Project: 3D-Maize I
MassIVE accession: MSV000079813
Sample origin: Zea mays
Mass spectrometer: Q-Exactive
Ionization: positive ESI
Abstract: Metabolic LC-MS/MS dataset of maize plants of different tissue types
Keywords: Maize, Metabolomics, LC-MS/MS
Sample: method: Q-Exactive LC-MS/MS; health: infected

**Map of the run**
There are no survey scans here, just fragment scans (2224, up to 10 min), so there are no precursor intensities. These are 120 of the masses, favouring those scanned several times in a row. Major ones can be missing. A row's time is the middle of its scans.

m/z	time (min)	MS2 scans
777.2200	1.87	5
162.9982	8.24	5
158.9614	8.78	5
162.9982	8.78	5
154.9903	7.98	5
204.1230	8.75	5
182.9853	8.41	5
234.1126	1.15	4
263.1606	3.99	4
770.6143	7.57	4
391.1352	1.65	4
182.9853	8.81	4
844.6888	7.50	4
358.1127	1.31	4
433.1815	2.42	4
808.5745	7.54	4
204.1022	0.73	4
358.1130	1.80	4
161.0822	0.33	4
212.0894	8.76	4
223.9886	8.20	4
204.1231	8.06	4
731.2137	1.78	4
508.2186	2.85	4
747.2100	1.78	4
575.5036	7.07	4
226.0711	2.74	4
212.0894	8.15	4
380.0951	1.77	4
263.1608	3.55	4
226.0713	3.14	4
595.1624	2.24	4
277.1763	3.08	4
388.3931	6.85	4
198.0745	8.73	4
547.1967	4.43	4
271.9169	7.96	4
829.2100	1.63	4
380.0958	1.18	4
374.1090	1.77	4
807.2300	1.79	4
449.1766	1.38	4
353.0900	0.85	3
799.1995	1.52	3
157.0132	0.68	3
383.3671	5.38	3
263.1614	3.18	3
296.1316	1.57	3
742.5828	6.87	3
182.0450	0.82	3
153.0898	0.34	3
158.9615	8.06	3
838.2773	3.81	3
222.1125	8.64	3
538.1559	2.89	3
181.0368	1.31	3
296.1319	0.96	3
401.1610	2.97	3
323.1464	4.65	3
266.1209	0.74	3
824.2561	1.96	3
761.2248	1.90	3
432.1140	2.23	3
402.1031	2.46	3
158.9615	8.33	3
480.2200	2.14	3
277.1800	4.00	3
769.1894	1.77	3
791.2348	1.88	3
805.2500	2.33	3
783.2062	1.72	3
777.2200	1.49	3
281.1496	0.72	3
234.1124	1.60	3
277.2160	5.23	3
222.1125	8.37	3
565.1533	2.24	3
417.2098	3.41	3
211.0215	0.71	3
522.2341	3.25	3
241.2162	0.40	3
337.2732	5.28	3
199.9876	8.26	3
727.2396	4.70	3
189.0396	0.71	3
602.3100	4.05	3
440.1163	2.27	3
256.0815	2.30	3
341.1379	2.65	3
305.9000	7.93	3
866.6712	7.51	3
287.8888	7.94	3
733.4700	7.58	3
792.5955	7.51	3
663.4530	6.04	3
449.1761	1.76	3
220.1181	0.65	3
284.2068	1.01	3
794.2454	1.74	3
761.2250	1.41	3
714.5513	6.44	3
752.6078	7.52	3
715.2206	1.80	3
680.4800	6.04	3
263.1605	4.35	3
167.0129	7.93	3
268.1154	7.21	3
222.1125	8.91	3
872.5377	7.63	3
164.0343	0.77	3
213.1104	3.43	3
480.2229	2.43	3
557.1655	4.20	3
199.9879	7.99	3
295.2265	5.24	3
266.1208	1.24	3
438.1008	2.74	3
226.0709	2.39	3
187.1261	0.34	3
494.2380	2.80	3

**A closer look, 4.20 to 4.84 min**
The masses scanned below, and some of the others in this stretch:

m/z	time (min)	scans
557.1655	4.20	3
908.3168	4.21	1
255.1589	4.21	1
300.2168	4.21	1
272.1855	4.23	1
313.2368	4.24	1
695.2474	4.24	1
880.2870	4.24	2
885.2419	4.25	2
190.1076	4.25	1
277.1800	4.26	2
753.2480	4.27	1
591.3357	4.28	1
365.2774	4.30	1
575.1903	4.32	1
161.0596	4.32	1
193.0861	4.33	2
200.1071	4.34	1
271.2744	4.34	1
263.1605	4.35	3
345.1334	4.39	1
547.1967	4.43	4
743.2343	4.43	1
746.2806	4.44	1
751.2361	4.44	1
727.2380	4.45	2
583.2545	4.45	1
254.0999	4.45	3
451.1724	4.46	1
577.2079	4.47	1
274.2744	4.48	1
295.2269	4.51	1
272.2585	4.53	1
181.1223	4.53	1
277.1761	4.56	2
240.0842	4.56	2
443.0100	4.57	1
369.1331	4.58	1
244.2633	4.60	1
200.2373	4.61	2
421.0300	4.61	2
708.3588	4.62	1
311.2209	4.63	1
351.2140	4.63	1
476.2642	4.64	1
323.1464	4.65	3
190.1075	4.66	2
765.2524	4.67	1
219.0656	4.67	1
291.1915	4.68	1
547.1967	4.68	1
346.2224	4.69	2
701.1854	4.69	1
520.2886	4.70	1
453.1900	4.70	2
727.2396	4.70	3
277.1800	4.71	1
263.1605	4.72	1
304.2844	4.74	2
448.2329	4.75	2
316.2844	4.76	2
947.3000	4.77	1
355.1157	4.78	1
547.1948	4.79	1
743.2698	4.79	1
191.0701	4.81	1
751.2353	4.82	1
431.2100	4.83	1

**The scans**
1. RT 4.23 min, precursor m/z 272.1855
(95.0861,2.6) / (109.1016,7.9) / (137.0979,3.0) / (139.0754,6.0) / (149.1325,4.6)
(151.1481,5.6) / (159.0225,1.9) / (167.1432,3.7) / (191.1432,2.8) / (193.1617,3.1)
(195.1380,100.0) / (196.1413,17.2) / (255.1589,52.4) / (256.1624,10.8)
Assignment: Composition C14H26NO4+; not identified further. Estimated probability 1.00.
Peak assignments: m/z 109.1016 C8H13+; m/z 139.0754 C8H11O2+; m/z 149.1325 C11H17+; m/z 151.1481 C11H19+; m/z 195.1380 C12H19O2+ (loss of C2H7NO2); m/z 255.1589 C14H23O4+ (loss of NH3)

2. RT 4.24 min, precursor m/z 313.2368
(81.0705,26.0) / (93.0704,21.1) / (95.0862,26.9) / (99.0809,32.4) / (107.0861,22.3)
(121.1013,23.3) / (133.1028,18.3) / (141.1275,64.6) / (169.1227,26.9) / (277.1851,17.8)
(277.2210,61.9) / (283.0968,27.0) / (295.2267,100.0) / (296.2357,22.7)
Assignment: Composition C18H33O4+; not identified further. Estimated probability 1.00.
Peak assignments: m/z 81.0705 C6H9+; m/z 93.0704 C7H9+; m/z 95.0862 C7H11+; m/z 99.0809 C6H11O+; m/z 107.0861 C8H11+; m/z 121.1013 C9H13+; m/z 141.1275 C9H17O+; m/z 169.1227 C10H17O2+; m/z 295.2267 C18H31O3+ (loss of H2O)

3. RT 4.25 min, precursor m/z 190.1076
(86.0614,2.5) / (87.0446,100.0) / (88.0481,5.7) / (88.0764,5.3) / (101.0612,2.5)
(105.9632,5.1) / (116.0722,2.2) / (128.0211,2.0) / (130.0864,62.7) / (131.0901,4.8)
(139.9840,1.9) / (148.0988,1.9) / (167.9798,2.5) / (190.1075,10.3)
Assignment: Composition C8H16NO4+; not identified further. Estimated probability 1.00.
Peak assignments: m/z 87.0446 C4H7O2+; m/z 88.0764 C4H10NO+; m/z 130.0864 C6H12NO2+ (loss of C2H4O2); m/z 190.1075 C8H16NO4+ (precursor)

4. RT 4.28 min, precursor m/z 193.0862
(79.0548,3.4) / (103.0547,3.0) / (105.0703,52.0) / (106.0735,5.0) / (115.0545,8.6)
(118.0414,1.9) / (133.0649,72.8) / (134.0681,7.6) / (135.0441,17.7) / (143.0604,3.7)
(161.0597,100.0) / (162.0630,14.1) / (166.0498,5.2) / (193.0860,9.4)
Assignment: Composition C11H13O3+; not identified further. Estimated probability 1.00. Class: Phenols.
Peak assignments: m/z 105.0703 C8H9+ (loss of C3H4O3); m/z 115.0545 C9H7+ (loss of C2H6O3); m/z 133.0649 C9H9O+ (loss of C2H4O2); m/z 135.0441 C8H7O2+ (loss of C3H6O); m/z 161.0597 C10H9O2+ (loss of CH4O); m/z 193.0860 C11H13O3+ (precursor)

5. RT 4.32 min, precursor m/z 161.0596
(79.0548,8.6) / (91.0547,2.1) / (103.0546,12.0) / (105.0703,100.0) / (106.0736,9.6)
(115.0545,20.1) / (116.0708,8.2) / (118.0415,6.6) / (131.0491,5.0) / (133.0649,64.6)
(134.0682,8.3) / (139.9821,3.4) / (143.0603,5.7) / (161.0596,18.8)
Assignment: Composition C10H9O2+; not identified further. Possibly formed in the source. Estimated probability 1.00.
Peak assignments: m/z 79.0548 C6H7+ (loss of C4H2O2); m/z 103.0546 C8H7+ (loss of C2H2O2); m/z 105.0703 C8H9+ (loss of C2O2); m/z 115.0545 C9H7+ (loss of CH2O2); m/z 131.0491 C9H7O+ (loss of CH2O); m/z 133.0649 C9H9O+ (loss of CO); m/z 161.0596 C10H9O2+ (precursor)

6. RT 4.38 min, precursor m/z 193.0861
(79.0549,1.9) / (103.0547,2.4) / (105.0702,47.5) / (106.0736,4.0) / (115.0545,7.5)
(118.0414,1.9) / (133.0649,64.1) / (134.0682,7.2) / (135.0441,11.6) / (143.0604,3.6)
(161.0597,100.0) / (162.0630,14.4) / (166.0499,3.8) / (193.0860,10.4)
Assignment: Composition C11H13O3+; not identified further. Estimated probability 1.00.
Peak assignments: m/z 105.0702 C8H9+ (loss of C3H4O3); m/z 115.0545 C9H7+ (loss of C2H6O3); m/z 133.0649 C9H9O+ (loss of C2H4O2); m/z 135.0441 C8H7O2+ (loss of C3H6O); m/z 161.0597 C10H9O2+ (loss of CH4O); m/z 193.0860 C11H13O3+ (precursor)

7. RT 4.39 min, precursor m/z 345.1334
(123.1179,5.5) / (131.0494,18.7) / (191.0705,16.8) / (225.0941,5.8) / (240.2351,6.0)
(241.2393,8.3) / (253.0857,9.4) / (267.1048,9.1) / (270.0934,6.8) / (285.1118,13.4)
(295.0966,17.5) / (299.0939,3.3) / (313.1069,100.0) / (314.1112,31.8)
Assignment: Composition C19H21O6+; not identified further. Estimated probability 0.99.
Peak assignments: m/z 123.1179 C9H15+; m/z 131.0494 C9H7O+; m/z 191.0705 C11H11O3+; m/z 253.0857 C16H13O3+ (loss of C3H8O3); m/z 285.1118 C17H17O4+ (loss of C2H4O2); m/z 295.0966 C18H15O4+; m/z 313.1069 C18H17O5+ (loss of CH4O)

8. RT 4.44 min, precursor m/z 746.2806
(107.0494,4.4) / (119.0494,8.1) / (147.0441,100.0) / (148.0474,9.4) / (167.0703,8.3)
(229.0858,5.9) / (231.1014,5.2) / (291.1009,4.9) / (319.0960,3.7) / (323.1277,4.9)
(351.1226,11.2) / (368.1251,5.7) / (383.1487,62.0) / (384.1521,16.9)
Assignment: Ion C40H44NO13+, likely [M+NH4]+ of C40H40O13; structure open. Estimated probability 0.98.
Peak assignments: m/z 107.0494 C7H7O+; m/z 119.0494 C8H7O+; m/z 147.0441 C9H7O2+; m/z 167.0703 C9H11O3+; m/z 229.0858 C14H13O3+; m/z 231.1014 C14H15O3+; m/z 323.1277 C20H19O4+; m/z 351.1226 C21H19O5+; m/z 383.1487 C22H23O6+

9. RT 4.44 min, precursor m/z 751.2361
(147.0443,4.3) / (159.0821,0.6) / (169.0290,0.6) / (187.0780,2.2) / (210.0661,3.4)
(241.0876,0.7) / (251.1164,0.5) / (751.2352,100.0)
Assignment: Comes out with scan 8, and the two masses fit one molecule, C40H40O13, as [M+NH4]+ there and [M+Na]+ here. That would make the ion C40H40NaO13+.
Peak assignments: m/z 147.0443 C9H7O2+; m/z 210.0661 C12H11NaO2+•; m/z 241.0876 C15H13O3+; m/z 751.2352 C40H40NaO13+ (precursor)

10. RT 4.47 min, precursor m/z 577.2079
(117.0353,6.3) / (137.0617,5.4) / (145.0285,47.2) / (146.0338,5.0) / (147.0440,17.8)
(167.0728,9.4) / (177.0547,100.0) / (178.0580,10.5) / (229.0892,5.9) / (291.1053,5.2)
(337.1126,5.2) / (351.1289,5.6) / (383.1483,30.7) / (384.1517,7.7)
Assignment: Composition C32H33O10+; not identified further. Estimated probability 0.90.
Peak assignments: m/z 145.0285 C9H5O2+; m/z 147.0440 C9H7O2+; m/z 177.0547 C10H9O3+; m/z 337.1126 C13H21O10+; m/z 351.1289 C14H23O10+; m/z 383.1483 C22H23O6+

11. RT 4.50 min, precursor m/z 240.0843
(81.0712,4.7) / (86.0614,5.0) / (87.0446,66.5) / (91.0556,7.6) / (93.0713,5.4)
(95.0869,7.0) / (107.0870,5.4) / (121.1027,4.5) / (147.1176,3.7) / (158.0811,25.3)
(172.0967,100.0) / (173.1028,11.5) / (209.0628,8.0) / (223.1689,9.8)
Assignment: Ion C9H15NNaO5+, likely [M+Na]+ of C9H15NO5; structure open. Estimated probability 0.92. Class: Carboxylic acids and derivatives. Another ion of the same compound would help confirm this.
Peak assignments: m/z 87.0446 C4H7O2+; m/z 158.0811 C7H12NO3+ (loss of C2H3NaO2); m/z 172.0967 C8H14NO3+ (loss of CHNaO2)

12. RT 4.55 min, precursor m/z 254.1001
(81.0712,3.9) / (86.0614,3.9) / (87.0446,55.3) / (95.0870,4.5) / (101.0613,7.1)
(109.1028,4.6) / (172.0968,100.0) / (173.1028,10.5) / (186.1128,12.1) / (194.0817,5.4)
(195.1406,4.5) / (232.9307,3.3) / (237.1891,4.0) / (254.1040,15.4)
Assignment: Ion C10H17NNaO5+, likely [M+Na]+ of C10H17NO5; structure open. Another ion of the same compound would help confirm this. Estimated probability 0.91.
Peak assignments: m/z 87.0446 C4H7O2+; m/z 172.0968 C8H14NO3+ (loss of C2H3NaO2); m/z 186.1128 C9H16NO3+ (loss of CHNaO2); m/z 194.0817 C10H12NO3+

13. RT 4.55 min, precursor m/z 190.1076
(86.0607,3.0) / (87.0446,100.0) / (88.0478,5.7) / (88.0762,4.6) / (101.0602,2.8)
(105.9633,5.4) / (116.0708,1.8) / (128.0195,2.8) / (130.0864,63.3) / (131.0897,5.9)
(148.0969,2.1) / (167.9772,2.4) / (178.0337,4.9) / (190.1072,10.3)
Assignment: Composition C8H16NO4+; not identified further. Estimated probability 1.00.
Peak assignments: m/z 87.0446 C4H7O2+; m/z 88.0762 C4H10NO+; m/z 130.0864 C6H12NO2+ (loss of C2H4O2); m/z 190.1072 C8H16NO4+ (precursor)

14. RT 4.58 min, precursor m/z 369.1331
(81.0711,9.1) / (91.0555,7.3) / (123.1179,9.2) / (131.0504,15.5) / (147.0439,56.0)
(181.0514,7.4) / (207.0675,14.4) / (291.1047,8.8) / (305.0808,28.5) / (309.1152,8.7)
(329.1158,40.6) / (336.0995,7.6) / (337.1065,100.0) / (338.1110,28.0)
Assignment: Tentative composition C21H21O6+. Estimated probability 0.81.
Peak assignments: m/z 81.0711 C6H9+; m/z 123.1179 C9H15+; m/z 131.0504 C9H7O+; m/z 147.0439 C9H7O2+; m/z 305.0808 C19H13O4+; m/z 337.1065 C20H17O5+ (loss of CH4O)

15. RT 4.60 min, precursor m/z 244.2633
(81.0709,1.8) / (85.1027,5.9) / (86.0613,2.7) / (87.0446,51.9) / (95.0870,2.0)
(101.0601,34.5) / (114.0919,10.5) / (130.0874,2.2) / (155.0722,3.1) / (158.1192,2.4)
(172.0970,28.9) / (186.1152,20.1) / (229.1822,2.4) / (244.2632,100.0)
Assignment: Formula: undetermined. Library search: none.

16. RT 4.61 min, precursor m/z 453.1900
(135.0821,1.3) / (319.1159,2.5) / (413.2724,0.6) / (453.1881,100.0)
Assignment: Tentative composition C24H30NaO7+. This scan alone may not settle the call. Estimated probability 0.90.
Peak assignments: m/z 319.1159 C15H20NaO6+; m/z 453.1881 C24H30NaO7+ (precursor)

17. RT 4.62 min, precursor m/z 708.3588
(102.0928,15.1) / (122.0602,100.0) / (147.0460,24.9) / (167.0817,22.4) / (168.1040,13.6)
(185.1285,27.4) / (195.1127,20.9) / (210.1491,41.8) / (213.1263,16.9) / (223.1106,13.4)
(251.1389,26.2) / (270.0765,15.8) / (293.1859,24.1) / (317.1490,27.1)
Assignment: Tentative composition C37H50N5O9+. Estimated probability 0.52.
Peak assignments: m/z 122.0602 C7H8NO+; m/z 167.0817 C8H11N2O2+; m/z 185.1285 C9H17N2O2+; m/z 195.1127 C10H15N2O2+; m/z 210.1491 C12H20NO2+; m/z 213.1263 C13H15N3+•; m/z 223.1106 C14H13N3+•; m/z 251.1389 C13H19N2O3+; m/z 270.0765 C15H12NO4+; m/z 293.1859 C16H25N2O3+

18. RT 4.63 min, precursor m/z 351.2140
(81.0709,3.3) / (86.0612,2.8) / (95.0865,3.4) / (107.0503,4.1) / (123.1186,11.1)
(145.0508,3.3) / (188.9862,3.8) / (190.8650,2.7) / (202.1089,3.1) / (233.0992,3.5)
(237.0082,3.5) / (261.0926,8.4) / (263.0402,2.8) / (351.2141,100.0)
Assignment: Composition C18H32NaO5+; not identified further. Another ion of the same compound would help confirm this.

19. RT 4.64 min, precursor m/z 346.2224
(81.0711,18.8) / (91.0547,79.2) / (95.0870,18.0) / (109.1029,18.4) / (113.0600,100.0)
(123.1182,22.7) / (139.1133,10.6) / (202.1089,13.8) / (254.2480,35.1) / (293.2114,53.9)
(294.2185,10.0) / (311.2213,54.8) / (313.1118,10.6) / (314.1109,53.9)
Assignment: Tentative composition C17H32NO6+.

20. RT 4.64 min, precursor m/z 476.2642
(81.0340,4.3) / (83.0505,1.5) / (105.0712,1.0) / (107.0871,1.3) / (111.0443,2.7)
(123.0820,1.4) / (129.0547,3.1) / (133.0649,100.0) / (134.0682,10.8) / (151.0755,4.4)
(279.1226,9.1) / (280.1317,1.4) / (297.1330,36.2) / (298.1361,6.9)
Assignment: Tentative composition C26H38NO7+. Estimated probability 0.52.
Peak assignments: m/z 81.0340 C5H5O+; m/z 133.0649 C9H9O+; m/z 151.0755 C9H11O2+; m/z 279.1226 C15H19O5+; m/z 297.1330 C15H21O6+

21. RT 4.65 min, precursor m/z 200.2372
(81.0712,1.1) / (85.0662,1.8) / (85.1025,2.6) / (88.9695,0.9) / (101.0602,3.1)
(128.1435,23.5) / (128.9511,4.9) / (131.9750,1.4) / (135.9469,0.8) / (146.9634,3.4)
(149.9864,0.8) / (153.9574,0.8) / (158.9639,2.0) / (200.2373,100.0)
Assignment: Tentative composition C13H30N+. The call may need more than this one scan. Estimated probability 0.69.
Peak assignments: m/z 128.1435 C8H18N+ (loss of C5H12); m/z 200.2373 C13H30N+ (precursor)

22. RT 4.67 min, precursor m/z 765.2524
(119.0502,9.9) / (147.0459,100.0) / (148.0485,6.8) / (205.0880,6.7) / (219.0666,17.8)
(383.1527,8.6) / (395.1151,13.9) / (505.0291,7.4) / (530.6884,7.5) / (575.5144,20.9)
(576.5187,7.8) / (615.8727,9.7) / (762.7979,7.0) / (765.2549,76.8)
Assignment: Tentative composition C41H42NaO13+. Another ion of the same compound would help confirm this. Much of the strong signal is not assigned to this ion.

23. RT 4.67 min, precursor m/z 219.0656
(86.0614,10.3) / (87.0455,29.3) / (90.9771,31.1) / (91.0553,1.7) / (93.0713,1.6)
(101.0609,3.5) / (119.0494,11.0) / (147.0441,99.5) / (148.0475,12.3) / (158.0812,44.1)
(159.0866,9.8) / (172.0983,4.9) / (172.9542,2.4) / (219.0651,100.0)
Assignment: Tentative composition C12H11O4+.

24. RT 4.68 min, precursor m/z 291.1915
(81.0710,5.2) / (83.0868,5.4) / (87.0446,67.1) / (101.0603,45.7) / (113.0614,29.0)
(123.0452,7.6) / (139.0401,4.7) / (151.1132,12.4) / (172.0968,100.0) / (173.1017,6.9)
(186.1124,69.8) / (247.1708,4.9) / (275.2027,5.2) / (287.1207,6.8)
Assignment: Small ions: 101.0603 C5H9O2+, 87.0446 C4H7O2+. Candidate ion formulas, none certain: C13H27N2O5+, score 0.30. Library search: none.

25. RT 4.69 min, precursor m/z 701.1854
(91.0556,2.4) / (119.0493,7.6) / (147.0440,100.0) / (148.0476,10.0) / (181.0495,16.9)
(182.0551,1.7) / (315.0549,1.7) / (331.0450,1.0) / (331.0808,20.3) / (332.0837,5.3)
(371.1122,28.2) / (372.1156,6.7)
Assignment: Tentative composition C37H33O14+. This scan alone may not settle the call. Estimated probability 0.74.
Peak assignments: m/z 119.0493 C8H7O+; m/z 147.0440 C9H7O2+; m/z 181.0495 C9H9O4+; m/z 331.0808 C17H15O7+; m/z 371.1122 C20H19O7+

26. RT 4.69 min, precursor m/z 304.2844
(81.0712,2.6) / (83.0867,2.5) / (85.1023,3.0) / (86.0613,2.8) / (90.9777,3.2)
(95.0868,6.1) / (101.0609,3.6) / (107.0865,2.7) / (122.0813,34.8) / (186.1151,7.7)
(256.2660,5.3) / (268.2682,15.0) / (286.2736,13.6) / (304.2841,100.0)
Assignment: Tentative composition C17H38NO3+. This scan alone may not settle the call. Estimated probability 0.89.
Peak assignments: m/z 83.0867 C6H11+; m/z 85.1023 C6H13+; m/z 95.0868 C7H11+; m/z 101.0609 C5H9O2+; m/z 107.0865 C8H11+; m/z 122.0813 C4H12NO3+; m/z 286.2736 C17H36NO2+ (loss of H2O); m/z 304.2841 C17H38NO3+ (precursor)

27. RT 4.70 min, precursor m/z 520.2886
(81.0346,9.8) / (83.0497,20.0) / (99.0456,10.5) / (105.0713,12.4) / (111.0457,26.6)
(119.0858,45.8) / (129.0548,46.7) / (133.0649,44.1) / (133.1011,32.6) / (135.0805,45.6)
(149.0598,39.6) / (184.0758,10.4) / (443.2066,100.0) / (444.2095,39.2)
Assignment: Ion C28H42NO8+, likely [M+NH4]+ of C28H38O8; structure open. Estimated probability 0.77.
Peak assignments: m/z 81.0346 C5H5O+; m/z 83.0497 C5H7O+; m/z 119.0858 C9H11+; m/z 129.0548 C6H9O3+; m/z 133.0649 C9H9O+; m/z 133.1011 C10H13+; m/z 135.0805 C9H11O+; m/z 149.0598 C9H9O2+; m/z 184.0758 C12H10NO+; m/z 443.2066 C25H31O7+

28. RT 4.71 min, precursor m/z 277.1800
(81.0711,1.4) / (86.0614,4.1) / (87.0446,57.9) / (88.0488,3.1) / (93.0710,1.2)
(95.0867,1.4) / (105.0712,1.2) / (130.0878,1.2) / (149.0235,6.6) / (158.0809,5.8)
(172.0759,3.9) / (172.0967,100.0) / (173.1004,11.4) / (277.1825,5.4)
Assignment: Tentative composition C17H25O3+. The call may need more than this one scan. Much of the strong signal is not assigned to this ion.

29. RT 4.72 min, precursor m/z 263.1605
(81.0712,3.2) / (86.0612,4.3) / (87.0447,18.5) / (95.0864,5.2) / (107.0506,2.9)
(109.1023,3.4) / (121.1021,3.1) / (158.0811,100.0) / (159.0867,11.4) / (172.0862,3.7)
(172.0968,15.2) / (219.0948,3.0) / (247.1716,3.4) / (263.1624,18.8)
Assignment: Tentative composition C11H23N2O5+. Estimated probability 0.80.
Peak assignments: m/z 86.0612 C4H8NO+; m/z 87.0447 C4H7O2+; m/z 95.0864 C7H11+; m/z 158.0811 C7H12NO3+; m/z 172.0968 C8H14NO3+ (loss of C3H9NO2); m/z 263.1624 C11H23N2O5+ (precursor)
Candidates, with the chance of each: NCCOCCOCCNC(=O)CCCC(=O)O as [M+H]+ 6%; 2-(butanoylamino)-5-ethoxy-5-oxopentanoic acid, CCCC(=O)NC(CCC(=O)OCC)C(=O)O as [M+NH4]+ 6%; none of these 88%

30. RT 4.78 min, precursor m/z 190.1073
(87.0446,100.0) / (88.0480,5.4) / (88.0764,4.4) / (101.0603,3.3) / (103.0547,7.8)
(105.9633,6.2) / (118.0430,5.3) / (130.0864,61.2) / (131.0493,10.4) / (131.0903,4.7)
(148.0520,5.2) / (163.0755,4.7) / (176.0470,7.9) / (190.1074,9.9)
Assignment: Composition C8H16NO4+; not identified further. Estimated probability 1.00. Class: Carboxylic acids and derivatives.
Peak assignments: m/z 87.0446 C4H7O2+; m/z 88.0764 C4H10NO+; m/z 130.0864 C6H12NO2+ (loss of C2H4O2); m/z 190.1074 C8H16NO4+ (precursor)

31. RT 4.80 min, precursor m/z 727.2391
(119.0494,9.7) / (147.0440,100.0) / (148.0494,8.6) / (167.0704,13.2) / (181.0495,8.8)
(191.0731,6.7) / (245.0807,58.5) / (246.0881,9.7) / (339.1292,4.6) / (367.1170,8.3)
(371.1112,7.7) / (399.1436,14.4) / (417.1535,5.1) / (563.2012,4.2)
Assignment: Ion C40H39O13+, likely [M+H]+ of C40H38O13; structure open. Estimated probability 0.74.
Peak assignments: m/z 119.0494 C8H7O+; m/z 147.0440 C9H7O2+; m/z 167.0704 C9H11O3+; m/z 181.0495 C9H9O4+; m/z 245.0807 C14H13O4+; m/z 339.1292 C13H23O10+; m/z 367.1170 C21H19O6+; m/z 399.1436 C22H23O7+; m/z 417.1535 C22H25O8+
Candidates for C40H38O13 [M+H]+, with the chance of each: COc1cc(C2OC(c3cc(OC)c(O)c(OC)c3)C(COC(=O)C=Cc3ccc(O)cc3)C2COC(=O)C=Cc2ccc(O)cc2)cc(C=O)c1O 10%; none of these 90%

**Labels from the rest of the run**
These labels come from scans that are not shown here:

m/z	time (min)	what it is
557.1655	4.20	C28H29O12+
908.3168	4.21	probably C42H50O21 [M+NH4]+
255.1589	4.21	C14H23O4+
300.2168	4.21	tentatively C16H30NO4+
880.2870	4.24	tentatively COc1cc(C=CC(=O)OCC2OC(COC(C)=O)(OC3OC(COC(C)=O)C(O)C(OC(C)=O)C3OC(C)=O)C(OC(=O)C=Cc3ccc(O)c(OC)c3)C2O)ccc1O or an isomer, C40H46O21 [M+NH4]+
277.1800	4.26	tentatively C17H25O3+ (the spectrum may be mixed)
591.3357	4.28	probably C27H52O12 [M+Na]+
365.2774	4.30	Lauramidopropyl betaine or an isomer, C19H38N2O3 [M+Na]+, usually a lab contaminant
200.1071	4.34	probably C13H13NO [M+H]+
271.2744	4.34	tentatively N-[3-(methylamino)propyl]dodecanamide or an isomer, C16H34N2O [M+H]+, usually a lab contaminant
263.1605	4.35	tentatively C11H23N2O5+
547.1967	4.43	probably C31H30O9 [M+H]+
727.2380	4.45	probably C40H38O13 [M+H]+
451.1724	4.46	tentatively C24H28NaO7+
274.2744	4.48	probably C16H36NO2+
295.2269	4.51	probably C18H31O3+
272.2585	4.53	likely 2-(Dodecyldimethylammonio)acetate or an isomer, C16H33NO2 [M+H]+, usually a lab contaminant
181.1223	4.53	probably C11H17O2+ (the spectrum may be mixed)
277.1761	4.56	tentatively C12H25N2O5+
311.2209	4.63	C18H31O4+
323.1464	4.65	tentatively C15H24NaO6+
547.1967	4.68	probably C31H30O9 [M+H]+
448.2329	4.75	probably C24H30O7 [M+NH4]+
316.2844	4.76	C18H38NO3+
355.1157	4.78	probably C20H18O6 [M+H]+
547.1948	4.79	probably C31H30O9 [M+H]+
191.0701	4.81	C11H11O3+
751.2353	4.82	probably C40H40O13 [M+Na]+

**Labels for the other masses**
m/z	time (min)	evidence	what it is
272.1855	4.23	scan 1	C14H26NO4+
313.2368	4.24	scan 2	C18H33O4+
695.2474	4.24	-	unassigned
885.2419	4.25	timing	probably [M+Na]+ of the molecule that gives 880.2870 (C40H46O21)
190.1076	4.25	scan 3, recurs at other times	C8H16NO4+ (perhaps background, or a peak's tail)
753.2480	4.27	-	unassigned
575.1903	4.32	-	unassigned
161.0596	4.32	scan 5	C10H9O2+
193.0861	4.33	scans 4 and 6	C11H13O3+
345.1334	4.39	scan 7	C19H21O6+
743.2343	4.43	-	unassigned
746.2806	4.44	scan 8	probably C40H40O13 [M+NH4]+
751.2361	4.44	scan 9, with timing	probably [M+Na]+ of the molecule that gives 746.2806 (C40H40O13)
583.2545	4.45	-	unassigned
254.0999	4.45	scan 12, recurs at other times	probably C10H17NO5 [M+Na]+ (perhaps background, or a peak's tail)
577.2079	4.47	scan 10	C32H33O10+
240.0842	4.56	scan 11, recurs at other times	probably C9H15NO5 [M+Na]+ (perhaps background, or a peak's tail)
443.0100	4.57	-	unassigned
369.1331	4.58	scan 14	tentatively C21H21O6+
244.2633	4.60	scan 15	unassigned
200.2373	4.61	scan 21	tentatively C13H30N+
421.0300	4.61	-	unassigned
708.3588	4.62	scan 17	tentatively C37H50N5O9+
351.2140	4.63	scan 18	probably C18H32NaO5+
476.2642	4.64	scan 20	tentatively C26H38NO7+
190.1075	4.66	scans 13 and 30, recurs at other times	C8H16NO4+ (perhaps background, or a peak's tail)
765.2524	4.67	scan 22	tentatively C41H42NaO13+ (the spectrum may be mixed)
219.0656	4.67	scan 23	tentatively C12H11O4+
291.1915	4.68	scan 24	unassigned
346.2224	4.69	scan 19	tentatively C17H32NO6+
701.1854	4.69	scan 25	tentatively C37H33O14+
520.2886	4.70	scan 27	probably C28H38O8 [M+NH4]+
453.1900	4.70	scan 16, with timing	probably [M+Na]+ of the molecule that gives 448.2329 (C24H30O7)
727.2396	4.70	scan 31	probably C40H38O13 [M+H]+
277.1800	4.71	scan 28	tentatively C17H25O3+ (the spectrum may be mixed)
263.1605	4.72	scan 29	tentatively C11H23N2O5+
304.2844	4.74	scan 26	tentatively C17H38NO3+
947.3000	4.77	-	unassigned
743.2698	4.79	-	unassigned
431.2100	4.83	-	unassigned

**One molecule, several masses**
- At 4.24 min, 2 masses probably come from one molecule, tentatively COc1cc(C=CC(=O)OCC2OC(COC(C)=O)(OC3OC(COC(C)=O)C(O)C(OC(C)=O)C3OC(C)=O)C(OC(=O)C=Cc3ccc(O)c(OC)c3)C2O)ccc1O or an isomer (C40H46O21): 880.2870 [M+NH4]+ and 885.2419 [M+Na]+.
- At 4.44 min, 2 masses probably come from one molecule, C40H40O13: 746.2806 [M+NH4]+ and 751.2361 [M+Na]+.
- At 4.75 min, 2 masses probably come from one molecule, C24H30O7: 448.2329 [M+NH4]+ and 453.1900 [M+Na]+.